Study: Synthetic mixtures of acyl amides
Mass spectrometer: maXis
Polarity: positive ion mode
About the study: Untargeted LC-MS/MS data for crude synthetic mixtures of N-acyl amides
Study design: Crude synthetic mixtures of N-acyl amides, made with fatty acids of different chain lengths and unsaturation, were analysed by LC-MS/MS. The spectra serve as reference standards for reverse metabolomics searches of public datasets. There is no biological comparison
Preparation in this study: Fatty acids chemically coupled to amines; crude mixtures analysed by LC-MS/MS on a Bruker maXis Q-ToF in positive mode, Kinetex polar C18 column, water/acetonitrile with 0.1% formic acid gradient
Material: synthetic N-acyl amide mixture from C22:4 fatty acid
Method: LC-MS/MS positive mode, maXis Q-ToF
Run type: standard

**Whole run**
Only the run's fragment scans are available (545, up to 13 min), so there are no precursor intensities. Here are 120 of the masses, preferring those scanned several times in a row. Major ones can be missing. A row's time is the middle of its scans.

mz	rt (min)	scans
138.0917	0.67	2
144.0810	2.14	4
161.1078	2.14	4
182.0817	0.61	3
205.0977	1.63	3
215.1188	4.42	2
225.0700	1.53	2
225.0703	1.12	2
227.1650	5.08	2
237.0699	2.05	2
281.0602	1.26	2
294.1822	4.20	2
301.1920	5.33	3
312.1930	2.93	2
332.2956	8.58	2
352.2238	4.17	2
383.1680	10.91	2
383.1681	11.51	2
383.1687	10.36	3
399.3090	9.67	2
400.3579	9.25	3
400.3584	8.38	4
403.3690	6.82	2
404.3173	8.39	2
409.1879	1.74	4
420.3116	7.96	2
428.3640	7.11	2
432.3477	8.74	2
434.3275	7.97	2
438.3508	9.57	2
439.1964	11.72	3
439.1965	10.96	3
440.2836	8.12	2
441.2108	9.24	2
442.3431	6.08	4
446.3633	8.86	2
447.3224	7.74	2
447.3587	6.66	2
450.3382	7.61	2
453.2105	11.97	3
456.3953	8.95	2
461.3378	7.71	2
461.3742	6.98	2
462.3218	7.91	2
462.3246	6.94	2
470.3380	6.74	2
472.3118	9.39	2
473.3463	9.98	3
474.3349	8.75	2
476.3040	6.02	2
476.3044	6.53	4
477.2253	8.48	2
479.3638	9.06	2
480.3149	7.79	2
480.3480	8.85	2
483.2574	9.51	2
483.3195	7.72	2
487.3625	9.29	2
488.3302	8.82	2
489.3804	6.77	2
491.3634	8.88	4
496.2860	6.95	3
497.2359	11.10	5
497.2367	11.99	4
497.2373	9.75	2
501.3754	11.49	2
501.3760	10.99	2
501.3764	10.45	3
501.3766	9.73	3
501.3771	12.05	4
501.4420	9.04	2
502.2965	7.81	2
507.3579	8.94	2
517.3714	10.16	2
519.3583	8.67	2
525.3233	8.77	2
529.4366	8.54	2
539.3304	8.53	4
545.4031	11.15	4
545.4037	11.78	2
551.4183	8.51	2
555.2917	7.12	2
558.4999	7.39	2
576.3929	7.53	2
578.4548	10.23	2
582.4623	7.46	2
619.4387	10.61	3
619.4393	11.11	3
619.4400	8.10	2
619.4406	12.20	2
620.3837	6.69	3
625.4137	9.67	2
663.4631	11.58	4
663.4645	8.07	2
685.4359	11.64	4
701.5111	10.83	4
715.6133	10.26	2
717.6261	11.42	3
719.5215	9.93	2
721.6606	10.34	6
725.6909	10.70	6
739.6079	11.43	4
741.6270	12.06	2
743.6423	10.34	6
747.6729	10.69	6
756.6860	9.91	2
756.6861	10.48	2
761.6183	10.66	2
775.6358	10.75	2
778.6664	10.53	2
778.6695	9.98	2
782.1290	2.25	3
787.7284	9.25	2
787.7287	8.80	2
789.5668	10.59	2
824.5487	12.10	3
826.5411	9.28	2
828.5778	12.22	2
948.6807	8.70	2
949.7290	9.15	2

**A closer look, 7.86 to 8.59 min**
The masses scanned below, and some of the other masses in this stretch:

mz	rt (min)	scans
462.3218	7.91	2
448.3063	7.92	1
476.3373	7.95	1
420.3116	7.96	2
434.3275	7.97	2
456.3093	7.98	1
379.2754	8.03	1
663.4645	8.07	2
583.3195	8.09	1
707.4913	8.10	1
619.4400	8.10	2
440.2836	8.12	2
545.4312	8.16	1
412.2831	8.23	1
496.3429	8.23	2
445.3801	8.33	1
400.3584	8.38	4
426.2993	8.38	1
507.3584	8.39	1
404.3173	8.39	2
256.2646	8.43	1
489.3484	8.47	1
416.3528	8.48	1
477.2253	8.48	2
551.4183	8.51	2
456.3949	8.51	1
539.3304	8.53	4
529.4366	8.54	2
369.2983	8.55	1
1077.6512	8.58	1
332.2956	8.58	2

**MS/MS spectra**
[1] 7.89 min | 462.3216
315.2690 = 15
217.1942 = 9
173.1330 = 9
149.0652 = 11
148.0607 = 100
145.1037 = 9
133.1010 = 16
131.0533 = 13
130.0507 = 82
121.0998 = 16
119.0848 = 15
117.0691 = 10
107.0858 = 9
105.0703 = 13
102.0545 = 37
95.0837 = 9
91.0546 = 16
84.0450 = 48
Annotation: C27H44NO5+; most likely C27H43NO5 as [M+H]+. No structure assigned. Likely class: Carboxylic acids and derivatives.
Fragment ions: 315.2690 C22H35O+; 173.1330 C13H17+; 148.0607 C5H10NO4+; 133.1010 C10H13+; 130.0507 C5H8NO3+; 119.0848 C9H11+; 107.0858 C8H11+; 105.0703 C8H9+; 102.0545 C4H8NO2+; 91.0546 C7H7+; 84.0450 C4H6NO+

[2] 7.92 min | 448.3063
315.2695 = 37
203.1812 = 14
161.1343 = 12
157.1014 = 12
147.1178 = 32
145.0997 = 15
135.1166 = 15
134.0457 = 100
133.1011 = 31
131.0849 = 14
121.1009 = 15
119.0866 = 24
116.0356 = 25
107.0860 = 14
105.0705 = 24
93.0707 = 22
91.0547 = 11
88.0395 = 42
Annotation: FA 22:4 amide of aspartic acid, C26H41NO5, [M+H]+ (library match). Belongs to N-acyl amide.
Fragment ions: 315.2695 C22H35O+; 157.1014 C12H13+; 147.1178 C11H15+; 135.1166 C10H15+; 134.0457 C4H8NO4+; 133.1011 C10H13+; 131.0849 C10H11+; 121.1009 C9H13+; 119.0866 C9H11+; 107.0860 C8H11+; 105.0705 C8H9+; 93.0707 C7H9+; 91.0547 C7H7+; 88.0395 C3H6NO2+

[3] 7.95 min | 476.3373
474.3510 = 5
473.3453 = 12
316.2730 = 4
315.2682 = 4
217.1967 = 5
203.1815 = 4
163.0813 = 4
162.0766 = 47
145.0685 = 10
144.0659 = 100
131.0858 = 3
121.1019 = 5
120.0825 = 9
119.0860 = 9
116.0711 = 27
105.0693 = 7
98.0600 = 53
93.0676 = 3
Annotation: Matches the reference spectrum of FA 22:4 amide of aminoadipate: C28H45NO5, ion [M+H]+. Compound class: N-acyl amide.
Fragment ions: 315.2682 C22H35O+; 162.0766 C6H12NO4+; 144.0659 C6H10NO3+; 131.0858 C10H11+; 121.1019 C9H13+; 119.0860 C9H11+; 116.0711 C5H10NO2+; 105.0693 C8H9+; 98.0600 C5H8NO+

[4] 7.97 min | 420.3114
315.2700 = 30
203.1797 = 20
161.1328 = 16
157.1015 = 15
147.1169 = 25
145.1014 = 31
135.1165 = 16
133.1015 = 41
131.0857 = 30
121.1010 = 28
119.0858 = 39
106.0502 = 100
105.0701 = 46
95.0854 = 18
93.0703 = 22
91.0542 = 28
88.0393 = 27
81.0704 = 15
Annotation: [M+H]+ of FA 22:4 amide of serine, C25H41NO4; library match, given at the level the spectrum supports.
Fragment ions: 315.2700 C22H35O+; 203.1797 C15H23+; 161.1328 C12H17+; 157.1015 C12H13+; 147.1169 C11H15+; 145.1014 C11H13+; 135.1165 C10H15+; 133.1015 C10H13+; 131.0857 C10H11+; 121.1010 C9H13+; 119.0858 C9H11+; 106.0502 C3H8NO3+; 105.0701 C8H9+; 95.0854 C7H11+; 93.0703 C7H9+; 91.0542 C7H7+; 88.0393 C3H6NO2+; 81.0704 C6H9+

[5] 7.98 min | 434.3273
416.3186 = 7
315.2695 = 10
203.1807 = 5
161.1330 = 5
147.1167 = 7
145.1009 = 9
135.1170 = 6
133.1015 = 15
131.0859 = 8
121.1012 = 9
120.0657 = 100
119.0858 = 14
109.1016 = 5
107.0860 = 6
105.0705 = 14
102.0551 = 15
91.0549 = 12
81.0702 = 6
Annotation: C26H44NO4+; most likely C26H43NO4 as [M+H]+. No structure assigned. Likely class: Carboxylic acids and derivatives.
Fragment ions: 416.3186 C26H42NO3+ loss of H2O; 315.2695 C22H35O+; 203.1807 C15H23+; 161.1330 C12H17+; 147.1167 C11H15+; 145.1009 C11H13+; 135.1170 C10H15+; 133.1015 C10H13+; 131.0859 C10H11+; 121.1012 C9H13+; 120.0657 C4H10NO3+; 119.0858 C9H11+; 109.1016 C8H13+; 107.0860 C8H11+; 105.0705 C8H9+; 102.0551 C4H8NO2+; 91.0549 C7H7+; 81.0702 C6H9+

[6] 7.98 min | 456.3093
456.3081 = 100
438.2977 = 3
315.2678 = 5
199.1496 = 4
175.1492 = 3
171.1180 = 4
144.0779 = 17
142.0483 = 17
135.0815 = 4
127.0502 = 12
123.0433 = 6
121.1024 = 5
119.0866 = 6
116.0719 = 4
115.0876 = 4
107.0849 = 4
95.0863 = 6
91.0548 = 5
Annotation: Elutes with scan 5, and the two masses fit one molecule, C26H43NO4, as [M+H]+ there and [M+Na]+ here. The ion is then C26H43NNaO4+.
Fragment ions: 456.3081 C26H43NNaO4+ (precursor); 438.2977 C26H41NNaO3+ loss of H2O; 199.1496 C15H19+; 175.1492 C13H19+; 171.1180 C13H15+; 144.0779 C8H11NNa+; 142.0483 C4H9NNaO3+; 135.0815 C9H11O+; 123.0433 C7H7O2+; 121.1024 C9H13+; 119.0866 C9H11+; 107.0849 C8H11+; 95.0863 C7H11+; 91.0548 C7H7+

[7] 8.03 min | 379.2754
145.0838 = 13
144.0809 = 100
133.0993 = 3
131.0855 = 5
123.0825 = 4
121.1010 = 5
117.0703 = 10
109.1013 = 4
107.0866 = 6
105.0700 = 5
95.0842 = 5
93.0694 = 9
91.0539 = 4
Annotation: C25H35N2O+; most likely C25H34N2O as [M+H]+. No structure assigned.
Fragment ions: 144.0809 C10H10N+; 131.0855 C10H11+; 121.1010 C9H13+; 117.0703 C9H9+; 107.0866 C8H11+; 105.0700 C8H9+; 93.0694 C7H9+

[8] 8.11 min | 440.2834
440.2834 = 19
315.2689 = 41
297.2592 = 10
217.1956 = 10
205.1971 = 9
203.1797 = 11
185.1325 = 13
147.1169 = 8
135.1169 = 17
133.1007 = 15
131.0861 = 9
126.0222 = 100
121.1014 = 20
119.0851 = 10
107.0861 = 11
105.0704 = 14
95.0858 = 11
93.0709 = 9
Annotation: A weak lead: FA 22:4 amide of taurine, C24H41NO4S, [M+H]+.
Fragment ions: 440.2834 C24H42NO4S+ (precursor); 315.2689 C22H35O+; 297.2592 C22H33+; 217.1956 C16H25+; 203.1797 C15H23+; 185.1325 C14H17+; 147.1169 C11H15+; 135.1169 C10H15+; 133.1007 C10H13+; 131.0861 C10H11+; 126.0222 C2H8NO3S+; 121.1014 C9H13+; 119.0851 C9H11+; 107.0861 C8H11+; 105.0704 C8H9+; 95.0858 C7H11+; 93.0709 C7H9+

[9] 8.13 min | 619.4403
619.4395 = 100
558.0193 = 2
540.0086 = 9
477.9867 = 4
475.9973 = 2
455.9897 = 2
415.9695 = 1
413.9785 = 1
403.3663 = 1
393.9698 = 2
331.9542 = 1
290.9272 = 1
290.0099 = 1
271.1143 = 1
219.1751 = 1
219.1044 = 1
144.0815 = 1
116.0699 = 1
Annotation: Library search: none. No formula scored well. By mass alone: 144.0815 C10H10N+.

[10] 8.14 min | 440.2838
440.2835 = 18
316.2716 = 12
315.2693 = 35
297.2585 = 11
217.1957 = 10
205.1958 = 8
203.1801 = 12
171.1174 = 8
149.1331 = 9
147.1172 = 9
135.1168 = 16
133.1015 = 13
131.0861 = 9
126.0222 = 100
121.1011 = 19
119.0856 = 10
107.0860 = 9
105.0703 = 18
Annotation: A weak lead: FA 22:4 amide of taurine, C24H41NO4S, [M+H]+.
Fragment ions: 440.2835 C24H42NO4S+ (precursor); 315.2693 C22H35O+; 297.2585 C22H33+; 217.1957 C16H25+; 205.1958 C15H25+; 203.1801 C15H23+; 171.1174 C13H15+; 149.1331 C11H17+; 147.1172 C11H15+; 135.1168 C10H15+; 133.1015 C10H13+; 131.0861 C10H11+; 126.0222 C2H8NO3S+; 121.1011 C9H13+; 119.0856 C9H11+; 107.0860 C8H11+; 105.0703 C8H9+

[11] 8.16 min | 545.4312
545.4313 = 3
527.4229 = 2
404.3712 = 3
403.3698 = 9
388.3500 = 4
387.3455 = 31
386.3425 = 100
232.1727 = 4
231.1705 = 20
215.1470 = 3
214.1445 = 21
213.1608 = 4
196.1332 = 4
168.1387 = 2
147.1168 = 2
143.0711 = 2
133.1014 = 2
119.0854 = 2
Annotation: Best ion formula, uncertain: C33H57N2O4+.
Fragment ions: 545.4313 C33H57N2O4+ (precursor); 403.3698 C26H47N2O+; 386.3425 C26H44NO+; 231.1705 C11H23N2O3+; 214.1445 C11H20NO3+; 213.1608 C11H21N2O2+; 196.1332 C11H18NO2+

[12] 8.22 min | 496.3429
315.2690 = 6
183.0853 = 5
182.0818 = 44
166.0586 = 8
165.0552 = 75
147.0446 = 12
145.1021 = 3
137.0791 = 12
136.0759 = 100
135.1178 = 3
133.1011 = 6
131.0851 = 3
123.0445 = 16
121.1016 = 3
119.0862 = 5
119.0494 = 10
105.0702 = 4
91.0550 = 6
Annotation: C31H46NO4+; most likely C31H45NO4 as [M+H]+. No structure assigned. Likely class: Carboxylic acids and derivatives.
Fragment ions: 315.2690 C22H35O+; 182.0818 C9H12NO3+; 165.0552 C9H9O3+; 147.0446 C9H7O2+; 136.0759 C8H10NO+; 133.1011 C10H13+; 123.0445 C7H7O2+; 119.0862 C9H11+; 119.0494 C8H7O+; 105.0702 C8H9+; 91.0550 C7H7+

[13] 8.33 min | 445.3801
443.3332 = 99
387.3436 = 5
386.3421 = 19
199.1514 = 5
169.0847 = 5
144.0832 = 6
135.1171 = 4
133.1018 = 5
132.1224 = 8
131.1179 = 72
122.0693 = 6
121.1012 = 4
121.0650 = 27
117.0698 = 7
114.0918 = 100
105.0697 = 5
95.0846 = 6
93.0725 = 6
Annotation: Best ion formula, uncertain: C28H49N2O2+.
Fragment ions: 386.3421 C26H44NO+ loss of C2H5NO; 135.1171 C10H15+; 133.1018 C10H13+; 131.1179 C6H15N2O+; 121.1012 C9H13+; 121.0650 C8H9O+; 117.0698 C9H9+; 114.0918 C6H12NO+; 105.0697 C8H9+

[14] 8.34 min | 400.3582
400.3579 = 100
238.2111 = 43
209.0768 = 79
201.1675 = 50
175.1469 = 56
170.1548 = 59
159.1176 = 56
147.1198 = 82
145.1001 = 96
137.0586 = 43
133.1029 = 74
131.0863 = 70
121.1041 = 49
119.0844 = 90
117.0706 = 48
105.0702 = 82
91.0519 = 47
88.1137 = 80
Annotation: The ion is C27H46NO+.

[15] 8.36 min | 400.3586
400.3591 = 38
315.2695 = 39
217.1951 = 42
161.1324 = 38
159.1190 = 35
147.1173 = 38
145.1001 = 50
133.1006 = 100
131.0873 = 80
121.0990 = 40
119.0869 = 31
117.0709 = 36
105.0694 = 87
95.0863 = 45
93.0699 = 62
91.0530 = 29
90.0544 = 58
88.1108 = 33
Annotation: Likely amylamine-C22:5, CCC=CCC=CCC=CCC=CCC=CCCCCCC(=O)NCCCCC or a close isomer (C27H45NO, [M+H]+). This scan alone may not settle the call.
Fragment ions: 400.3591 C27H46NO+ (precursor); 315.2695 C22H35O+ loss of C5H11N; 217.1951 C16H25+; 161.1324 C12H17+; 147.1173 C11H15+; 133.1006 C10H13+; 117.0709 C9H9+; 105.0694 C8H9+; 95.0863 C7H11+; 93.0699 C7H9+
Chance of each structure for C27H45NO [M+H]+: amylamine-C22:5, CCC=CCC=CCC=CCC=CCC=CCCCCCC(=O)NCCCCC (0.33); none of these (0.67)

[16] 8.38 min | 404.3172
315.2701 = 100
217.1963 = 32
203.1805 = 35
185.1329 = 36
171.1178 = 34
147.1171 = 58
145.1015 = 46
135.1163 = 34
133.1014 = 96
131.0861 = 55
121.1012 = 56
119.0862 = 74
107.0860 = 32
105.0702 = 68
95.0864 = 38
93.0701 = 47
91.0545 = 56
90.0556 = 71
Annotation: [M+H]+ of FA 22:4 amide of alanine, C25H41NO3; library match, given at the level the spectrum supports.
Fragment ions: 315.2701 C22H35O+ loss of C3H7NO2; 217.1963 C16H25+; 203.1805 C15H23+; 185.1329 C14H17+; 171.1178 C13H15+; 147.1171 C11H15+; 145.1015 C11H13+; 135.1163 C10H15+; 133.1014 C10H13+; 131.0861 C10H11+; 121.1012 C9H13+; 119.0862 C9H11+; 107.0860 C8H11+; 105.0702 C8H9+; 95.0864 C7H11+; 93.0701 C7H9+; 91.0545 C7H7+; 90.0556 C3H8NO2+

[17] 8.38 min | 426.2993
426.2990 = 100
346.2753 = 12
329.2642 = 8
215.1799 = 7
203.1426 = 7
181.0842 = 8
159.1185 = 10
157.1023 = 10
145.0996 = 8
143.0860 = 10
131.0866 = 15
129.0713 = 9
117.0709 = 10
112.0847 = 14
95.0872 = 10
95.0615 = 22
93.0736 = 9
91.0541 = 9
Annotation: Comes out with scan 16, and together they fit one molecule, C25H41NO3, as [M+H]+ there and [M+Na]+ here. The ion is then C25H41NNaO3+.
Fragment ions: 426.2990 C25H41NNaO3+ (precursor); 346.2753 C22H36NO2+ loss of C3H5NaO; 215.1799 C16H23+; 203.1426 C14H19O+; 181.0842 C8H14NaO3+; 157.1023 C12H13+; 143.0860 C11H11+; 131.0866 C10H11+; 117.0709 C9H9+; 91.0541 C7H7+

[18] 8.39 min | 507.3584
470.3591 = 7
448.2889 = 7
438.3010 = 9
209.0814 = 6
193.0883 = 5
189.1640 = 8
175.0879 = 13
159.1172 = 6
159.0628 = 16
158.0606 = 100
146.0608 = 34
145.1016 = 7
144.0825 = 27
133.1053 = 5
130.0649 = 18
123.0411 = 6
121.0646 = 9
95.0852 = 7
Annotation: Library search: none. No formula scored well. By mass alone: 159.1172 C12H15+, 145.1016 C11H13+, 130.0649 C9H8N+, 95.0852 C7H11+. Often a marker: 130.0649 (indole methylene); isomers are possible.

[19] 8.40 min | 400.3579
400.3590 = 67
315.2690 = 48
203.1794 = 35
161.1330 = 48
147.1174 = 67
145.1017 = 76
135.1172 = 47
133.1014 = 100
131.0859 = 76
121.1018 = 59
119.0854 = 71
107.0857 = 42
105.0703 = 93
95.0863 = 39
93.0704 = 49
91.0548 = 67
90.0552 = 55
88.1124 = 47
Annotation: Lipid *NCCCCC with * = one 22:5 acyl chain (C27H45NO, [M+H]+), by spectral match.
Fragment ions: 400.3590 C27H46NO+ (precursor); 203.1794 C15H23+; 161.1330 C12H17+; 147.1174 C11H15+; 145.1017 C11H13+; 135.1172 C10H15+; 133.1014 C10H13+; 131.0859 C10H11+; 121.1018 C9H13+; 119.0854 C9H11+; 107.0857 C8H11+; 105.0703 C8H9+; 95.0863 C7H11+; 93.0704 C7H9+; 91.0548 C7H7+; 88.1124 C5H14N+

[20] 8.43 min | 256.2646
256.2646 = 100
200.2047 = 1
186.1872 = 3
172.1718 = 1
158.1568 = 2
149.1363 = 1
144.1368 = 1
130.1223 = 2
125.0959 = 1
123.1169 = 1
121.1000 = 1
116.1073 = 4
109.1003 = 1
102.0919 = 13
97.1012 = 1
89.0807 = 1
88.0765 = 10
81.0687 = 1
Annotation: Likely amylamine-C11:0, CCCCCCCCCCC(=O)NCCCCC or a close isomer (C16H33NO, [M+H]+).
Fragment ions: 256.2646 C16H34NO+ (precursor); 130.1223 C7H16NO+; 125.0959 C8H13O+; 123.1169 C9H15+; 116.1073 C6H14NO+; 102.0919 C5H12NO+; 97.1012 C7H13+; 88.0765 C4H10NO+

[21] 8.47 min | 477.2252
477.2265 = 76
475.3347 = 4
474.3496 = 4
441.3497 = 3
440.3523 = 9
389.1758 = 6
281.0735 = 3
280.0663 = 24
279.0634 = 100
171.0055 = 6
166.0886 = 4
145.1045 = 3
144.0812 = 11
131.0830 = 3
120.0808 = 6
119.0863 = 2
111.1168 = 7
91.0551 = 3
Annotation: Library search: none. No formula scored well. By mass alone: 144.0812 C10H10N+, 120.0808 C8H10N+, 111.1168 C8H15+.

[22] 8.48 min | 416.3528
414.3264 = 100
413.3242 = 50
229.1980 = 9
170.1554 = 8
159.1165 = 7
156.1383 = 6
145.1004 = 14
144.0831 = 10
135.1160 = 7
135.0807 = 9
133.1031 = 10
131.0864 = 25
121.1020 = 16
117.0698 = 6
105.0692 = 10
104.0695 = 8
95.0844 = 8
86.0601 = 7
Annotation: Best ion formula, uncertain: C27H46NO2+. Some main peaks are unassigned, so the spectrum may be mixed.

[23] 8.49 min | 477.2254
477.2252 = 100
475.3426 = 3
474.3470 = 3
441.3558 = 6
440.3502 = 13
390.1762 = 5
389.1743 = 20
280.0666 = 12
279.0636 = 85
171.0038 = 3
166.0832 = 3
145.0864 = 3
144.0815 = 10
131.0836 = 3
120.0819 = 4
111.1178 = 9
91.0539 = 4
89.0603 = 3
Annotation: Tentatively CC(C)C(=O)OCC(C)(C)C(OC(=O)c1ccccc1C(=O)OCc1ccccc1)C(C)C or a related isomer (C27H34O6, [M+Na]+). Likely class: Benzene and substituted derivatives.
Fragment ions: 477.2252 C27H34NaO6+ (precursor); 279.0636 C15H12NaO4+; 111.1178 C8H15+; 91.0539 C7H7+

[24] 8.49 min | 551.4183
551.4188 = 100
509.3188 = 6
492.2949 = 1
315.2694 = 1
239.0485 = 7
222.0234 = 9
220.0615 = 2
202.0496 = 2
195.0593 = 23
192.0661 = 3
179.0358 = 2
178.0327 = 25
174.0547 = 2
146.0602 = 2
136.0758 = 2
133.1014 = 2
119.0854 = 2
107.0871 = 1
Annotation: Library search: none. No formula scored well. By mass alone: 133.1014 C10H13+, 119.0854 C9H11+.

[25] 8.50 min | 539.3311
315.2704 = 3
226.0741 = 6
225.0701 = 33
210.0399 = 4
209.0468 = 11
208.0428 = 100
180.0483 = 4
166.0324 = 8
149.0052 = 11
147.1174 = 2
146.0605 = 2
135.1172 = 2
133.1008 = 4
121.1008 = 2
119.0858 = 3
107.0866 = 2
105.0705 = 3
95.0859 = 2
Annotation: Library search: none. Formula candidates: C32H47N2O3S+ 0.43.

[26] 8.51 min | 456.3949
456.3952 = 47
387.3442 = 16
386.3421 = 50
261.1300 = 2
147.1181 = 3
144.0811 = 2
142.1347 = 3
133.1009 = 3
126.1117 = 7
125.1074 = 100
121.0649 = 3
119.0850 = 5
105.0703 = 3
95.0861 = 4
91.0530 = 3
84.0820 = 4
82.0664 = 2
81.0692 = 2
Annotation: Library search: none. Formula candidates: C29H50N3O+ 0.28. By mass alone: 125.1074 C7H13N2+.

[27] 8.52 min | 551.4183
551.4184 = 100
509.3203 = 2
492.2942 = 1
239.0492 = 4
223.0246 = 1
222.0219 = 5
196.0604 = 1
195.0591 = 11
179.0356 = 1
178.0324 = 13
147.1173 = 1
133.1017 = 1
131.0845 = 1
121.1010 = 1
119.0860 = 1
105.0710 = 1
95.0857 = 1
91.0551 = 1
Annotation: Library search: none. No formula scored well. By mass alone: 133.1017 C10H13+, 121.1010 C9H13+.

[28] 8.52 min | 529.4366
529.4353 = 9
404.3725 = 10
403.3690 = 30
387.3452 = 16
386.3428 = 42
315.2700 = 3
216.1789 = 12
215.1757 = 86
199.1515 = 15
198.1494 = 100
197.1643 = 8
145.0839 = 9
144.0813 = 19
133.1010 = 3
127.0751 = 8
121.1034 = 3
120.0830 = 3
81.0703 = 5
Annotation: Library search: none. Formula candidates: C33H57N2O3+ 0.55. Top candidate: [M+H]+ of C33H56N2O3. If C33H57N2O3+: fragment formulas: 403.3690 C26H47N2O+, 386.3428 C26H44NO+, 215.1757 C11H23N2O2+, 198.1494 C11H20NO2+, 144.0813 C10H10N+, 127.0751 C7H11O2+, 81.0703 C6H9+.

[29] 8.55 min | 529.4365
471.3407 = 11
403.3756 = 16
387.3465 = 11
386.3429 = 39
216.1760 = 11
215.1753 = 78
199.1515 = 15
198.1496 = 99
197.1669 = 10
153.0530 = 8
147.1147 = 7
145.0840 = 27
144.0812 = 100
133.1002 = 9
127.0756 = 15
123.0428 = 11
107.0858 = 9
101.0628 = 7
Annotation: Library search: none. Formula candidates: C33H57N2O3+ 0.44. By mass alone: 144.0812 C10H10N+, 127.0756 C7H11O2+, 107.0858 C8H11+.

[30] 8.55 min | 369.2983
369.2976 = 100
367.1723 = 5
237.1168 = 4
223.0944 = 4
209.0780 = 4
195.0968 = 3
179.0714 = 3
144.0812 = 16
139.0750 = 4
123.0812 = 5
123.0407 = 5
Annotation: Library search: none. No formula scored well. By mass alone: 144.0812 C10H10N+, 123.0812 C8H11O+.

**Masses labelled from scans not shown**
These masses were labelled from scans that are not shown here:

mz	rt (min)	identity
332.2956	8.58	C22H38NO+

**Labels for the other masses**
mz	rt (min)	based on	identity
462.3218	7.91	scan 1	probably C27H43NO5 [M+H]+
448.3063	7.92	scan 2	putatively FA 22:4 amide of aspartic acid, C26H41NO5 [M+H]+
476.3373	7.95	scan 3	putatively FA 22:4 amide of aminoadipate, C28H45NO5 [M+H]+
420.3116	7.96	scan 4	putatively FA 22:4 amide of serine, C25H41NO4 [M+H]+
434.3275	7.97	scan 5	probably C26H43NO4 [M+H]+
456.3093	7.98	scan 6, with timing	probably [M+Na]+ of the molecule that gives 434.3275 (C26H43NO4)
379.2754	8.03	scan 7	probably C25H34N2O [M+H]+
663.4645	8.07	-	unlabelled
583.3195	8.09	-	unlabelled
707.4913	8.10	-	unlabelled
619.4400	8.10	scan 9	unlabelled
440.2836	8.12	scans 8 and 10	tentatively FA 22:4 amide of taurine, C24H41NO4S [M+H]+
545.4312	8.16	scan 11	tentatively C33H57N2O4+
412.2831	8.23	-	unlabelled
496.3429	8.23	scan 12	probably C31H45NO4 [M+H]+
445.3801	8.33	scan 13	tentatively C28H49N2O2+
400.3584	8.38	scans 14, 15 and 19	likely amylamine-C22:5 or an isomer, C27H45NO [M+H]+
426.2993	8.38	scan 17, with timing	probably [M+Na]+ of the molecule that gives 404.3173 (putatively FA 22:4 amide of alanine)
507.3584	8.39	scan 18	unlabelled
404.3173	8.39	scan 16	putatively FA 22:4 amide of alanine, C25H41NO3 [M+H]+
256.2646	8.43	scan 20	likely amylamine-C11:0 or an isomer, C16H33NO [M+H]+
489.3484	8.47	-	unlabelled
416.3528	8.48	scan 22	tentatively C27H46NO2+ (the spectrum may be mixed)
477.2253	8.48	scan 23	tentatively CC(C)C(=O)OCC(C)(C)C(OC(=O)c1ccccc1C(=O)OCc1ccccc1)C(C)C or an isomer, C27H34O6 [M+Na]+, usually a lab contaminant
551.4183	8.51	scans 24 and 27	unlabelled
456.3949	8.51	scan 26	unlabelled
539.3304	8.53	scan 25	unlabelled
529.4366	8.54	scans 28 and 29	unlabelled
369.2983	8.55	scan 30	unlabelled
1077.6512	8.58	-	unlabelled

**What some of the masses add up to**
- At 7.97 min, 2 masses probably come from one molecule, C26H43NO4: 434.3275 [M+H]+ and 456.3093 [M+Na]+.
- At 8.39 min, 2 masses probably come from one molecule, putatively FA 22:4 amide of alanine (C25H41NO3): 404.3173 [M+H]+ and 426.2993 [M+Na]+.